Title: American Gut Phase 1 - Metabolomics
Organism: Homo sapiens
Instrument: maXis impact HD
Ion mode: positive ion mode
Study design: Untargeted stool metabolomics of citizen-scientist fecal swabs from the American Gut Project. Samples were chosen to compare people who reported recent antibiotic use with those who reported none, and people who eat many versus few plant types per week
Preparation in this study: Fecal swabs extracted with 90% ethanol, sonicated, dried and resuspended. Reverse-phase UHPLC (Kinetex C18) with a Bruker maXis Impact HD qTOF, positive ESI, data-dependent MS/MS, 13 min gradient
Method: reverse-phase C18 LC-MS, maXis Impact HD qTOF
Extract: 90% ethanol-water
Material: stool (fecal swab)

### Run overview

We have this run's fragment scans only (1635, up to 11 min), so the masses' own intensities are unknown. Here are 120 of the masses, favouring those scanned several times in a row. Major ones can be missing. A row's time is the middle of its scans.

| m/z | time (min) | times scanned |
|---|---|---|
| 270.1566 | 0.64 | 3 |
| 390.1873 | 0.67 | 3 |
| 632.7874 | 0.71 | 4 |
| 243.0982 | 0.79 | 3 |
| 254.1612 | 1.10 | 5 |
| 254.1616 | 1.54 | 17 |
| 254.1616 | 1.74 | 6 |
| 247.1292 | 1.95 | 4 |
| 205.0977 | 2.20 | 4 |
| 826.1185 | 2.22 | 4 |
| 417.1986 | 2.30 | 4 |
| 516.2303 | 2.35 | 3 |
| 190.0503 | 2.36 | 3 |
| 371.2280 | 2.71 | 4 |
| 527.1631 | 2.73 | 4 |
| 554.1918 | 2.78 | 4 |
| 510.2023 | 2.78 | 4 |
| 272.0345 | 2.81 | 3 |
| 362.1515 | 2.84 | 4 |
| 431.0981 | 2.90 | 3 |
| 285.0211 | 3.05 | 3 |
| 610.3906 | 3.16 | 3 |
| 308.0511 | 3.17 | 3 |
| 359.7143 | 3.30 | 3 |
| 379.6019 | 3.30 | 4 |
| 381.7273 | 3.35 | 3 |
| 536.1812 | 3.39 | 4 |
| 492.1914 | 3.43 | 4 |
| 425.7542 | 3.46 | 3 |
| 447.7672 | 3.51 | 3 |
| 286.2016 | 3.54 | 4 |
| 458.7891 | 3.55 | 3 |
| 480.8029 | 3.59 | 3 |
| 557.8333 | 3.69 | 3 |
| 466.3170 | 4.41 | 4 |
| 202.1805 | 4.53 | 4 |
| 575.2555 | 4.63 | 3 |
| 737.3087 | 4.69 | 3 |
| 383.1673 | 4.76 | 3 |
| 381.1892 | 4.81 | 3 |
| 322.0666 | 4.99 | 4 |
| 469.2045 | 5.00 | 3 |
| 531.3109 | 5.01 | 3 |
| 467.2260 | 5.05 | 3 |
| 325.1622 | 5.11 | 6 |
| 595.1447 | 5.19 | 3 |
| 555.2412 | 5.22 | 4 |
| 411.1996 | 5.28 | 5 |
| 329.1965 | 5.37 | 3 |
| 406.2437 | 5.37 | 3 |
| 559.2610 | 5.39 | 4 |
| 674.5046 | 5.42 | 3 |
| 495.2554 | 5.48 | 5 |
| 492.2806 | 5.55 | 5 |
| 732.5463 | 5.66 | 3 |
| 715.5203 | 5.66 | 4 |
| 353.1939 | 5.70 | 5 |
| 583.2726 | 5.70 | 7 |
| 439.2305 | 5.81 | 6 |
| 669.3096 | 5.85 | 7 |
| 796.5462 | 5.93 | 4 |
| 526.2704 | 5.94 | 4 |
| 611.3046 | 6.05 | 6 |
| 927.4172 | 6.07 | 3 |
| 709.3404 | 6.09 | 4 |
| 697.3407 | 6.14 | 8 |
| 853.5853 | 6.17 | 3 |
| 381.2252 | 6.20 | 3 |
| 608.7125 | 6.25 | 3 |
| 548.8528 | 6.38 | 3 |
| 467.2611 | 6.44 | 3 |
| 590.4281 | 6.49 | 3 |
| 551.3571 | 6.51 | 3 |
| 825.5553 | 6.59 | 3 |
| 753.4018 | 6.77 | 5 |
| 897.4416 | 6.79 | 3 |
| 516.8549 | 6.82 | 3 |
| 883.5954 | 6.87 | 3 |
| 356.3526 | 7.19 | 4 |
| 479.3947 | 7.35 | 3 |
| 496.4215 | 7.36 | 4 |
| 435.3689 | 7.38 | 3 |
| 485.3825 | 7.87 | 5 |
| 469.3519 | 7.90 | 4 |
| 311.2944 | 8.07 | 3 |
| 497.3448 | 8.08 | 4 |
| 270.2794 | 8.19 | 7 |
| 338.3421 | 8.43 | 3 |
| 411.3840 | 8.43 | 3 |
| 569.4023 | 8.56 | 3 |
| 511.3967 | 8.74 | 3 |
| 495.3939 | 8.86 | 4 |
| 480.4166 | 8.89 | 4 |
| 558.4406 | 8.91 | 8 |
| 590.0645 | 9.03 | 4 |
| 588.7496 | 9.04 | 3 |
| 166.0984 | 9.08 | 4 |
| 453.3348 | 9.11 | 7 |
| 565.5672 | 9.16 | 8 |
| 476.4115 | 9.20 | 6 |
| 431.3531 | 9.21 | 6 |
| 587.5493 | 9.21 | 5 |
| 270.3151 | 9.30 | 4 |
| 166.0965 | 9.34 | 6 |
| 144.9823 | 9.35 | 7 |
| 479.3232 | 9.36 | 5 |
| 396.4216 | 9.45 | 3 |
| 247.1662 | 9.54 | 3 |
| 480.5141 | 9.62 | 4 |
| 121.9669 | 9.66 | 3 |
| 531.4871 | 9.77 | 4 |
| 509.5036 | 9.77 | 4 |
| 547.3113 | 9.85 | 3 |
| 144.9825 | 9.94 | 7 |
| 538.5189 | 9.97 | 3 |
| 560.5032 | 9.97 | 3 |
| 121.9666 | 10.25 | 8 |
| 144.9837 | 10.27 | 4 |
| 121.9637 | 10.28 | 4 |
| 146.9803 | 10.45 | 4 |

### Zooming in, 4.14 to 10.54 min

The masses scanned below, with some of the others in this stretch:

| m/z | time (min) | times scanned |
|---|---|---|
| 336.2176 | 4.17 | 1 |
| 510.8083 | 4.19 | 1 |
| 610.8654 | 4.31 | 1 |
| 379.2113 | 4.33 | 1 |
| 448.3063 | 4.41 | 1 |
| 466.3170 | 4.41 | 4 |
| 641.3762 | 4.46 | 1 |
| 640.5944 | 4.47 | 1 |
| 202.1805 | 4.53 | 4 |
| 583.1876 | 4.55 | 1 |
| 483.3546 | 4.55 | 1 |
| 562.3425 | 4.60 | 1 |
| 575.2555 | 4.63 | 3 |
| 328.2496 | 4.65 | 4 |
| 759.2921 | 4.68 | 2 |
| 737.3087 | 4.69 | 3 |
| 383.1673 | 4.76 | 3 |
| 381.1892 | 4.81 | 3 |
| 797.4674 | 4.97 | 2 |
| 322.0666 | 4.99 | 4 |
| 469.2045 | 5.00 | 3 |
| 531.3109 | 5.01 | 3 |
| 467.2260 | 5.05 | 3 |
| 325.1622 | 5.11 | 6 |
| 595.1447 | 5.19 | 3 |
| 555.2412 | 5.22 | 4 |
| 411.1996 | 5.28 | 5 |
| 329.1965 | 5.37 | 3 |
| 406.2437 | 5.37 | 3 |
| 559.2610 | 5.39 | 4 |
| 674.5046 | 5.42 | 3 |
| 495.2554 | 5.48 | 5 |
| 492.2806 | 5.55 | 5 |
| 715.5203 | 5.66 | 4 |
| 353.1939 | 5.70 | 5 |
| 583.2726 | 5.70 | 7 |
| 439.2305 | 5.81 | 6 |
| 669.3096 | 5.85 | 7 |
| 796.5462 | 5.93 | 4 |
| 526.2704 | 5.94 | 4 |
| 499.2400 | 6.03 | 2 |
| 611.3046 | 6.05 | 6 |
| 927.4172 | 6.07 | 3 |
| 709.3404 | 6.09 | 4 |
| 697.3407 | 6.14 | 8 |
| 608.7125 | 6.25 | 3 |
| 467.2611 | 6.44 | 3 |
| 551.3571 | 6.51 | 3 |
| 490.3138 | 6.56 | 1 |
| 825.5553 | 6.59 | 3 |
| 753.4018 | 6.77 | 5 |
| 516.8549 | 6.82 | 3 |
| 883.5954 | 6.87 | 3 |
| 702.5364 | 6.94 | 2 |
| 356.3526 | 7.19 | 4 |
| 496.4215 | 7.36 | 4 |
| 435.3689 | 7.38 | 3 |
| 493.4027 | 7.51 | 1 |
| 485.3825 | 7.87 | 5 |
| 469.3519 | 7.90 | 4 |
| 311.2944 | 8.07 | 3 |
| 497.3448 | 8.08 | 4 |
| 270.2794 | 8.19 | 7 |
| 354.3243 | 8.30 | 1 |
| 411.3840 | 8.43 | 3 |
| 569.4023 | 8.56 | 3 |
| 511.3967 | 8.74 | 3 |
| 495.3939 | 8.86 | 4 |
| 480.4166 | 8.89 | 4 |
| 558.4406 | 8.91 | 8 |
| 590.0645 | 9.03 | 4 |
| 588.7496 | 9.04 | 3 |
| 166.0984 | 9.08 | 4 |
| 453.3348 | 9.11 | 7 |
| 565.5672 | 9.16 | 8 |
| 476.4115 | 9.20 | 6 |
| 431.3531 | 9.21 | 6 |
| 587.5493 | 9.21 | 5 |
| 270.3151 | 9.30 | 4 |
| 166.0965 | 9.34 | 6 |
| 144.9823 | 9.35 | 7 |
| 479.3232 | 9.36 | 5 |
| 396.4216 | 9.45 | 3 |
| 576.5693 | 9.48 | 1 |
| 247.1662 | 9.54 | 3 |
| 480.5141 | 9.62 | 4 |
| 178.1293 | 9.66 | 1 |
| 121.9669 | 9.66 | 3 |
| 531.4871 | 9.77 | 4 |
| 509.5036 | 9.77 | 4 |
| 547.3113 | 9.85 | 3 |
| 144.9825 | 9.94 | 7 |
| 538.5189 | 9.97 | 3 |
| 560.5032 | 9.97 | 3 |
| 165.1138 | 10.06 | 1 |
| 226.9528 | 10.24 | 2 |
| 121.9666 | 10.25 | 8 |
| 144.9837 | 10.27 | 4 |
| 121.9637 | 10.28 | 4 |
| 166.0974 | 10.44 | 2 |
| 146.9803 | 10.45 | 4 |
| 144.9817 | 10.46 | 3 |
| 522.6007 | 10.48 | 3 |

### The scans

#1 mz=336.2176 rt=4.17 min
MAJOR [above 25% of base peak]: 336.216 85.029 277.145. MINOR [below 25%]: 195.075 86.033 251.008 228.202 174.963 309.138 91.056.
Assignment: Composition C19H30NO4+; not identified further.

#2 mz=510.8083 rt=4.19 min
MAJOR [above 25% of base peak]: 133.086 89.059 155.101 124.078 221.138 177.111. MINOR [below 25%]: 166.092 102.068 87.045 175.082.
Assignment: By mass alone: 133.086 C6H13O3+, 89.059 C4H9O2+. Commonly read as 133.086 (polyethylene glycol unit), 89.059 (polyethylene glycol unit), though other structures fit. Formula: undetermined. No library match.

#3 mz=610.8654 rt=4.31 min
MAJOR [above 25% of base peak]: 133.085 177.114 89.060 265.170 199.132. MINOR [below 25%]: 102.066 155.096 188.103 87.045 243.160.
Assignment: By mass alone: 102.066 C3H8N3O+, 89.060 C4H9O2+. Commonly read as 89.060 (polyethylene glycol unit), though other structures fit. Formula: undetermined. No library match.

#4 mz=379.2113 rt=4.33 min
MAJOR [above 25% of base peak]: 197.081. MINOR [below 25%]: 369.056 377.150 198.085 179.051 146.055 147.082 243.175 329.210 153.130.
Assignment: [M+H]+ of C21H30O6; best candidate, uncertain: CCCCCCCCCC(=CC1=C(C)C(=O)C(OC)=C(OC)C1=O)C(=O)O. Likely class: Prenol lipids.
Annotated peaks:
- 197.081 C10H13O4+
- 243.175 C17H23O+
Ranked candidates for C21H30O6 [M+H]+:
- 0.58 CCCCCCCCCC(=CC1=C(C)C(=O)C(OC)=C(OC)C1=O)C(=O)O
- 0.42 not listed

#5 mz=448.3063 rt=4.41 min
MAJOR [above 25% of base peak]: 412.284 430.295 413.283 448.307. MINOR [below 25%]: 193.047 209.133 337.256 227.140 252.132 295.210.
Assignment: Composition C26H42NO5+; not identified further.
Annotated peaks:
- 209.133 C16H17+
- 412.284 C26H38NO3+ (loss of 2 H2O)
- 430.295 C26H40NO4+ (loss of H2O)
- 448.307 C26H42NO5+ (precursor)
Ranked candidates:
- 0.07 7-oxo-glycolithocholate, CC(CCC(=O)NCC(=O)O)C1CCC2C3C(=O)CC4CC(O)CCC4(C)C3CCC12C as [M+H]+
- 0.04 CC(CCC(=O)NCC(=O)O)C1CCC2C3CC(O)C4CC(O)CCC4(C)C3CC(O)C12C as [M+H-H2O]+
- 0.89 not listed

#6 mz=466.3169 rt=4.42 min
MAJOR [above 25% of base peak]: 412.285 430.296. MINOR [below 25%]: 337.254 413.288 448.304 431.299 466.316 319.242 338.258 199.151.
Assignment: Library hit: glycocholic acid; C26H43NO6; [M+H]+; CC(CCC(=O)NCC(=O)O)C1CCC2C3C(O)CC4CC(O)CCC4(C)C3CC(O)C12C. (Lipids and lipid-like molecules / Steroids and steroid derivatives).
Annotated peaks:
- 319.242 C24H31+
- 412.285 C26H38NO3+ (loss of 3 H2O)
- 430.296 C26H40NO4+ (loss of 2 H2O)
- 448.304 C26H42NO5+ (loss of H2O)
- 466.316 C26H44NO6+ (precursor)

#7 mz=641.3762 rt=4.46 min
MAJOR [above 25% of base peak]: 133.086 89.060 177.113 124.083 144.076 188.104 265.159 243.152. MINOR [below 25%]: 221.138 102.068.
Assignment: By mass alone: 144.076 C5H10N3O2+, 133.086 C6H13O3+, 89.060 C4H9O2+. Commonly read as 133.086 (polyethylene glycol unit), 89.060 (polyethylene glycol unit), though other structures fit. Formula: undetermined. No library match.

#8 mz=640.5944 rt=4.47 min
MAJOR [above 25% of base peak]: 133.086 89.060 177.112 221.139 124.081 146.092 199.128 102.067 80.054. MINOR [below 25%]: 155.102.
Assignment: By mass alone: 89.060 C4H9O2+. Commonly read as 89.060 (polyethylene glycol unit), though other structures fit. Formula: undetermined. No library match.

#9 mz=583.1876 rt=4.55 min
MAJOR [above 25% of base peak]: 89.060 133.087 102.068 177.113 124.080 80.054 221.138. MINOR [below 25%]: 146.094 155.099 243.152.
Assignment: By mass alone: 133.087 C6H13O3+, 89.060 C4H9O2+. Commonly read as 133.087 (polyethylene glycol unit), 89.060 (polyethylene glycol unit), though other structures fit. Formula: undetermined. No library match.

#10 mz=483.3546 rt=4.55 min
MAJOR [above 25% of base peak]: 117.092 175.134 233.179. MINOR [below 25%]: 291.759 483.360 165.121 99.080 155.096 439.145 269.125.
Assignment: Best ion formula, uncertain: C24H51O9+.

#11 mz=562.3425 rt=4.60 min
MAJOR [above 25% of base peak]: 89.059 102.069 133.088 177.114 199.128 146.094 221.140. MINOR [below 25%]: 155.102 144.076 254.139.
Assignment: By mass alone: 144.076 C5H10N3O2+, 89.059 C4H9O2+. Commonly read as 89.059 (polyethylene glycol unit), though other structures fit. Formula: undetermined. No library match.

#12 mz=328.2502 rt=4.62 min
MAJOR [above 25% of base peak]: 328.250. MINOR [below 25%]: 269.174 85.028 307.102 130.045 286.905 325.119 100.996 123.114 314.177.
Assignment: Best ion formula, uncertain: C18H34NO4+. This scan alone may not settle the call.

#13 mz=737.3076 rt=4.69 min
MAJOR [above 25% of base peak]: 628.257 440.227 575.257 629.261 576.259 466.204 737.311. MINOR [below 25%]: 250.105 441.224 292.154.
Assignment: Ion C39H46FN2O11+, likely [M+H]+ of C39H45FN2O11; structure open. Likely class: Pyrroles.

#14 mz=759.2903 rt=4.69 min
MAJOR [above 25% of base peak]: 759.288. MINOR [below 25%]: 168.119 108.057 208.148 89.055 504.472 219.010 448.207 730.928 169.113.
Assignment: Comes out with scan 13, and together they fit one molecule, C39H45FN2O11, as [M+H]+ there and [M+Na]+ here. The ion is then C39H45FN2NaO11+.
Annotated peaks:
- 108.057 C7H8O+•
- 168.119 C10H15FN+
- 169.113 C9H14FN2+
- 759.288 C39H45FN2NaO11+ (precursor)

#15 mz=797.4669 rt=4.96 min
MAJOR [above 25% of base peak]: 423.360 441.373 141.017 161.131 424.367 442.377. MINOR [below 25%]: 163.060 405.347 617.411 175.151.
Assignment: Composition C42H69O14+; not identified further.
Annotated peaks:
- 161.131 C12H17+
- 163.060 C6H11O5+
- 423.360 C30H47O+
- 424.367 C30H48O+•
- 441.373 C30H49O2+
- 617.411 C29H61O13+
Ranked candidates for C42H68O14 [M+H]+:
- 0.19 Soyasaponin III, CC1(C)CC(O)C2(C)CCC3(C)C(=CCC4C5(C)CCC(OC6OC(C(=O)O)C(O)C(O)C6OC6OC(CO)C(O)C(O)C6O)C(C)(CO)C5CCC43C)C2C1
- 0.11 CC1(C)CCC2(CO)C(O)CC3(C)C(=CCC4C5(C)CCC(OC6OC(C(=O)O)C(O)C(OC7OC(CO)C(O)C(O)C7O)C6O)C(C)(C)C5CCC43C)C2C1
- 0.70 not listed

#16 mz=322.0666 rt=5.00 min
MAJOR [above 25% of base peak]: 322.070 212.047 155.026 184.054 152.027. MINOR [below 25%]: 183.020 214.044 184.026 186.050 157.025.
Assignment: Formula: undetermined. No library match.

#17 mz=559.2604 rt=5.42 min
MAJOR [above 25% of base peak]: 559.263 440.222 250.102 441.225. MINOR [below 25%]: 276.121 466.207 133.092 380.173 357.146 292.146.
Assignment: Ion C33H36FN2O5+, likely [M+H]+ of C33H35FN2O5; structure open. Likely class: Pyrroles.
Annotated peaks:
- 250.102 C17H13FN+
- 276.121 C15H18NO4+
- 357.146 C24H21O3+
- 559.263 C33H36FN2O5+ (precursor)

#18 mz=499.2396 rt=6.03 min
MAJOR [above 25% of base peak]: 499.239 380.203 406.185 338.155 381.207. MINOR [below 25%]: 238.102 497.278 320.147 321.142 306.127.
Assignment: [M+H]+ of C31H31FN2O3, probably CC(C)c1c(C(=O)Nc2ccccc2)c(-c2ccccc2)c(-c2ccc(F)cc2)n1CCCCC(=O)O. Likely class: Pyrroles.
Annotated peaks:
- 238.102 C16H13FN+
- 380.203 C24H27FNO2+
- 406.185 C28H23FN2+•
- 499.239 C31H32FN2O3+ (precursor)
Ranked candidates for C31H31FN2O3 [M+H]+:
- 0.71 CC(C)c1c(C(=O)Nc2ccccc2)c(-c2ccccc2)c(-c2ccc(F)cc2)n1CCCCC(=O)O
- 0.29 not listed

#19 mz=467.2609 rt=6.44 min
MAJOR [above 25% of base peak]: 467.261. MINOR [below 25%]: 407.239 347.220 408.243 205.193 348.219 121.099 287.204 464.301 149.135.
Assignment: Composition C23H40NaO8+; not identified further.
Annotated peaks:
- 407.239 C21H36NaO6+ (loss of C2H4O2)
- 467.261 C23H40NaO8+ (precursor)

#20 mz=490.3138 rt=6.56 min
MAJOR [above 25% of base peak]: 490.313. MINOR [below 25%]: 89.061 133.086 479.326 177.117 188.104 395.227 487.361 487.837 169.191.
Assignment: By mass alone: 133.086 C6H13O3+. Commonly read as 133.086 (polyethylene glycol unit), though other structures fit. Formula: undetermined. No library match.

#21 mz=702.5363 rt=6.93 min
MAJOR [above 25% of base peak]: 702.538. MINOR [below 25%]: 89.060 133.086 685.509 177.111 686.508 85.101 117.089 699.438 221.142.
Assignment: Composition C35H76NO12+; not identified further.
Annotated peaks:
- 85.101 C6H13+
- 89.060 C4H9O2+
- 133.086 C6H13O3+
- 177.111 C8H17O4+
- 221.142 C13H19NO2+•
- 685.509 C35H73O12+ (loss of NH3)
- 686.508 C34H72NO12+ (loss of CH4)
- 702.538 C35H76NO12+ (precursor)

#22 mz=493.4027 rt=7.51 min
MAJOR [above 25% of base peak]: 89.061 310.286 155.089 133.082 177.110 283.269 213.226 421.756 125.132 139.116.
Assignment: By mass alone: 125.132 C9H17+, 89.061 C4H9O2+. Commonly read as 89.061 (polyethylene glycol unit), though other structures fit. Formula: undetermined. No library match.

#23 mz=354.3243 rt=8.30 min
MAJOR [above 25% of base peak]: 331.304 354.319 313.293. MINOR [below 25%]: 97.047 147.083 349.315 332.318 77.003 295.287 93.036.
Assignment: Formula: undetermined. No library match.

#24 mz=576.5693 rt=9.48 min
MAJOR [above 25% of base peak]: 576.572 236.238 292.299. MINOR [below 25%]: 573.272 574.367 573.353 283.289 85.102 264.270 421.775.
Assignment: The ion is best explained as C38H74NO2+.
Annotated peaks:
- 85.102 C6H13+
- 292.299 C20H38N+
- 576.572 C38H74NO2+ (precursor)

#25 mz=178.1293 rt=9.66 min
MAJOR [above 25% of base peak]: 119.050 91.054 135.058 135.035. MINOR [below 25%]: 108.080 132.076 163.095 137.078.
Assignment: Formula: undetermined. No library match.

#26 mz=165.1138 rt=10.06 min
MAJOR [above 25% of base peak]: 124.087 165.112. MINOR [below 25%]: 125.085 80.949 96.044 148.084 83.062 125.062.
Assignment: Composition C8H13N4+; not identified further.
Annotated peaks:
- 124.087 C6H10N3+ (loss of C2H3N)
- 165.112 C8H13N4+ (precursor)

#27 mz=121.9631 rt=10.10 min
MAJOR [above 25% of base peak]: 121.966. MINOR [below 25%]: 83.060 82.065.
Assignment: Reads as inorganic or metal-containing ion. This scan alone may not settle the call.

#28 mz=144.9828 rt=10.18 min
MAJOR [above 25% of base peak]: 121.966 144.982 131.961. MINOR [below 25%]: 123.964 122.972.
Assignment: Reads as inorganic or metal-containing ion.

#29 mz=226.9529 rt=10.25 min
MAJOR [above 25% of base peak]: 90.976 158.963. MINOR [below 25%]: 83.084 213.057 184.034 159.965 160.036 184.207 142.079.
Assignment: Reads as salt cluster ion.

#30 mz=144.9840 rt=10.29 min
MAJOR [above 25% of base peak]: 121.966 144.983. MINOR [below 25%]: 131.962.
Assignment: Best ion formula, uncertain: C5H2N2NaS+. This scan alone may not settle the call. Much of the strong signal is not assigned to this ion.

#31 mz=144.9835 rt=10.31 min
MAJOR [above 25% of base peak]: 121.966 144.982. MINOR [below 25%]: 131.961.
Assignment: Best ion formula, uncertain: C5H2N2NaS+. This scan alone may not settle the call. Much of the strong signal is not assigned to this ion.

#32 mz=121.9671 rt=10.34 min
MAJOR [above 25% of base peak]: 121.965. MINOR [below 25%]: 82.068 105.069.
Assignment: Reads as inorganic or metal-containing ion. This scan alone may not settle the call.

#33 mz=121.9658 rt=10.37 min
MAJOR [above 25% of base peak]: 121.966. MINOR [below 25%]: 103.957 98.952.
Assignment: Reads as inorganic or metal-containing ion. This scan alone may not settle the call.

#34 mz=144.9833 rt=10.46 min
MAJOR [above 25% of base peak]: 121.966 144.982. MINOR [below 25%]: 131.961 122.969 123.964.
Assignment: Best ion formula, uncertain: C5H2N2NaS+. This spectrum alone may not be enough to confirm it. Much of the strong signal is not assigned to this ion.

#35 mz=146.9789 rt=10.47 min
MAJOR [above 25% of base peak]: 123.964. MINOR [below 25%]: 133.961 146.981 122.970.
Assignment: Reads as inorganic or metal-containing ion.

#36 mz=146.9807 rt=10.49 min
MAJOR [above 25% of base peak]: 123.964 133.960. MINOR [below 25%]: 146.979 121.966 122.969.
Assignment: Reads as inorganic or metal-containing ion.

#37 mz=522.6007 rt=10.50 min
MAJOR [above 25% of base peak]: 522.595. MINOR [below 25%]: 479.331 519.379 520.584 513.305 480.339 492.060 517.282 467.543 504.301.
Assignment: Best ion formula, uncertain: C36H76N+. This scan alone may not settle the call.

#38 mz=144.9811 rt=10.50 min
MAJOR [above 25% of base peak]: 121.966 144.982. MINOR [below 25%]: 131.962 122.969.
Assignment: Reads as inorganic or metal-containing ion.

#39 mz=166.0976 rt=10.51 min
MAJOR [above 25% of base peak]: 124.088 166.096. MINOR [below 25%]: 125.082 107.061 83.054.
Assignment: Ion C8H12N3O+, likely [M+H]+ of C8H11N3O; structure open.

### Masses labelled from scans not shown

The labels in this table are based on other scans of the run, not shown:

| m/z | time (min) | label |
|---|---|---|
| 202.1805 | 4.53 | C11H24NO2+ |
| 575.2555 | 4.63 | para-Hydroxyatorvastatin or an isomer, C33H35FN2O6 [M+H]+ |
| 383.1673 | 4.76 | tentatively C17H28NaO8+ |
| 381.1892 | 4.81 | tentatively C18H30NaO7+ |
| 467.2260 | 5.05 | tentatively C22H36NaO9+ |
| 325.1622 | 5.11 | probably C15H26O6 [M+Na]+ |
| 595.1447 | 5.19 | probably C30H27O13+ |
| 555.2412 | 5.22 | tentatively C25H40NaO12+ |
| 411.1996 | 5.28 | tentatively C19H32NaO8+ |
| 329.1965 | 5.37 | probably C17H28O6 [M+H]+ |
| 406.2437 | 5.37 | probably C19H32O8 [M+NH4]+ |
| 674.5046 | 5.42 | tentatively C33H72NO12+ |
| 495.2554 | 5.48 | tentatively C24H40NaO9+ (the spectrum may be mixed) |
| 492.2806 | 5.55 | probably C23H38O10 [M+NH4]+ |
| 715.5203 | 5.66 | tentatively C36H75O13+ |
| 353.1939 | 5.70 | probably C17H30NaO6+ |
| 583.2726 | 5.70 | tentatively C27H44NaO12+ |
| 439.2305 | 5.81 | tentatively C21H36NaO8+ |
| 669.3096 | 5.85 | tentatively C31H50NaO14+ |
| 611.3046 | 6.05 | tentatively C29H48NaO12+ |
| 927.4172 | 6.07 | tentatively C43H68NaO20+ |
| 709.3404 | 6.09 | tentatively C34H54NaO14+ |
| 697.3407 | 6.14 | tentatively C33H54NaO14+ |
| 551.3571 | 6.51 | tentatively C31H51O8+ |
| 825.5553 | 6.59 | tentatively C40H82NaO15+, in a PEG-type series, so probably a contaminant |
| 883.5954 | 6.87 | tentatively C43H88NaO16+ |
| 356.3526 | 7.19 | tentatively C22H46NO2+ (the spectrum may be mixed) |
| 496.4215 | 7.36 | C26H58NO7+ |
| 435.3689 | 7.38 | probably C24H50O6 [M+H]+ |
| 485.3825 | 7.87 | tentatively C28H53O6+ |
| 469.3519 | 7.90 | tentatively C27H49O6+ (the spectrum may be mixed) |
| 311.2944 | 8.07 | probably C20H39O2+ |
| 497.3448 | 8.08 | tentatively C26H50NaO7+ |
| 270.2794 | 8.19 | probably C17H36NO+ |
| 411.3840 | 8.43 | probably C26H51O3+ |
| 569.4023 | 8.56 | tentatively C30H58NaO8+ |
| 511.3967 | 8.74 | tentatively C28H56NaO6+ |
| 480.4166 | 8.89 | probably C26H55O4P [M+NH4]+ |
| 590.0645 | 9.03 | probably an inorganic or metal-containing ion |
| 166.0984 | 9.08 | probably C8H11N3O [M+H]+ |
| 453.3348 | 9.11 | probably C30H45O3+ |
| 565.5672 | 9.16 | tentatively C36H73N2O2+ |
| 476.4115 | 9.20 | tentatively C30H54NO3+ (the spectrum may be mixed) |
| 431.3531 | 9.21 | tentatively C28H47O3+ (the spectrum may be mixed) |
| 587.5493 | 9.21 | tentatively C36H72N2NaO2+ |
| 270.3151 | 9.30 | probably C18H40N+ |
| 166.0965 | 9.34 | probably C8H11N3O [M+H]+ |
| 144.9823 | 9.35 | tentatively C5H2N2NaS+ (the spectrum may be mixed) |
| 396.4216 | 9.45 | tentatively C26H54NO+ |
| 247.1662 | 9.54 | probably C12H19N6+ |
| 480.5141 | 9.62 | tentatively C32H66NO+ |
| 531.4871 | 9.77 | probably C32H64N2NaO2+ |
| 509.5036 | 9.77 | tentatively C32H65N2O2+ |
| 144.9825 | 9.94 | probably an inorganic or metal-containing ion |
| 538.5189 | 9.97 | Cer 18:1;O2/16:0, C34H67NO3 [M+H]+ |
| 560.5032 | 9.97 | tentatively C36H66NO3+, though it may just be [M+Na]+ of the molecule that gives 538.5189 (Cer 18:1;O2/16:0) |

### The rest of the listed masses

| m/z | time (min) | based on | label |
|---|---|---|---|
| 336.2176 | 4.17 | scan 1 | probably C19H30NO4+ |
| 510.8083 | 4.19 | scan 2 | unassigned |
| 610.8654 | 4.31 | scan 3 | unassigned |
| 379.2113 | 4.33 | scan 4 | tentatively CCCCCCCCCC(=CC1=C(C)C(=O)C(OC)=C(OC)C1=O)C(=O)O, C21H30O6 [M+H]+ |
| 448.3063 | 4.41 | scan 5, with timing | probably [M+H-H2O]+ of the molecule that gives 466.3170 (putatively glycocholic acid) |
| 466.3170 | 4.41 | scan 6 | putatively glycocholic acid, C26H43NO6 [M+H]+ |
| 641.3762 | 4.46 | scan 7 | unassigned |
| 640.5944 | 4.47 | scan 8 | unassigned |
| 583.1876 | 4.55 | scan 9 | unassigned |
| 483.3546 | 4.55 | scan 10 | tentatively C24H51O9+ |
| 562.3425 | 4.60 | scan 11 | unassigned |
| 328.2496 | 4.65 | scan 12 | tentatively C18H34NO4+ |
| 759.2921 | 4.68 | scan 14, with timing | probably [M+Na]+ of the molecule that gives 737.3087 (C39H45FN2O11) |
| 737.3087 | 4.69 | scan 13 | probably C39H45FN2O11 [M+H]+ |
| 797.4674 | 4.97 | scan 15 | C42H69O14+ |
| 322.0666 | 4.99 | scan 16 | unassigned |
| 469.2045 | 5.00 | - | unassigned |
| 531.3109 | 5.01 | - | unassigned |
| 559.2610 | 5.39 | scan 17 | probably C33H35FN2O5 [M+H]+ |
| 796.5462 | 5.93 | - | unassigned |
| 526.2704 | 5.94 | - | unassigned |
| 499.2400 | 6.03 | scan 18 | likely CC(C)c1c(C(=O)Nc2ccccc2)c(-c2ccccc2)c(-c2ccc(F)cc2)n1CCCCC(=O)O, C31H31FN2O3 [M+H]+ |
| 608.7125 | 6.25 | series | likely a PEG-type polymer or detergent, one of a series with steps of C2H4O |
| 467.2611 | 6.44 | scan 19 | C23H40NaO8+ |
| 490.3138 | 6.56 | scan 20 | unassigned |
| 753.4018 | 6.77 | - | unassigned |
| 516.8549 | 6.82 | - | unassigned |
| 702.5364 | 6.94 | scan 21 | C35H76NO12+, in a PEG-type series, so probably a contaminant |
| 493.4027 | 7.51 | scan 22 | unassigned |
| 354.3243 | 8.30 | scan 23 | unassigned |
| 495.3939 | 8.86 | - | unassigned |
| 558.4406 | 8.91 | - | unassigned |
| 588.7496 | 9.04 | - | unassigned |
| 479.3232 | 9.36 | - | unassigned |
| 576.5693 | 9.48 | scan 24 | C38H74NO2+ |
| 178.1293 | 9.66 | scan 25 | unassigned |
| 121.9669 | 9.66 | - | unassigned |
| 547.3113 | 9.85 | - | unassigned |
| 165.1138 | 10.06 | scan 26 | C8H13N4+ |
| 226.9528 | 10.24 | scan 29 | probably a salt cluster ion |
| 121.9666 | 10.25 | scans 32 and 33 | probably an inorganic or metal-containing ion |
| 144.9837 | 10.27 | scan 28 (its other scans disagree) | probably an inorganic or metal-containing ion |
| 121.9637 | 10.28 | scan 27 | probably an inorganic or metal-containing ion |
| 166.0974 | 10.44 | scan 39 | probably C8H11N3O [M+H]+ |
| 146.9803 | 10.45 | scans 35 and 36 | probably an inorganic or metal-containing ion |
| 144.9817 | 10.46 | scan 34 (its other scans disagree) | tentatively C5H2N2NaS+ (the spectrum may be mixed) |
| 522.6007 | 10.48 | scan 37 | tentatively C36H76N+ |

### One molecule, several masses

- At 4.41 min, 2 masses probably come from one molecule, putatively glycocholic acid (C26H43NO6): 466.3170 [M+H]+ and 448.3063 [M+H-H2O]+.
- At 4.69 min, 2 masses probably come from one molecule, C39H45FN2O11: 737.3087 [M+H]+ and 759.2921 [M+Na]+.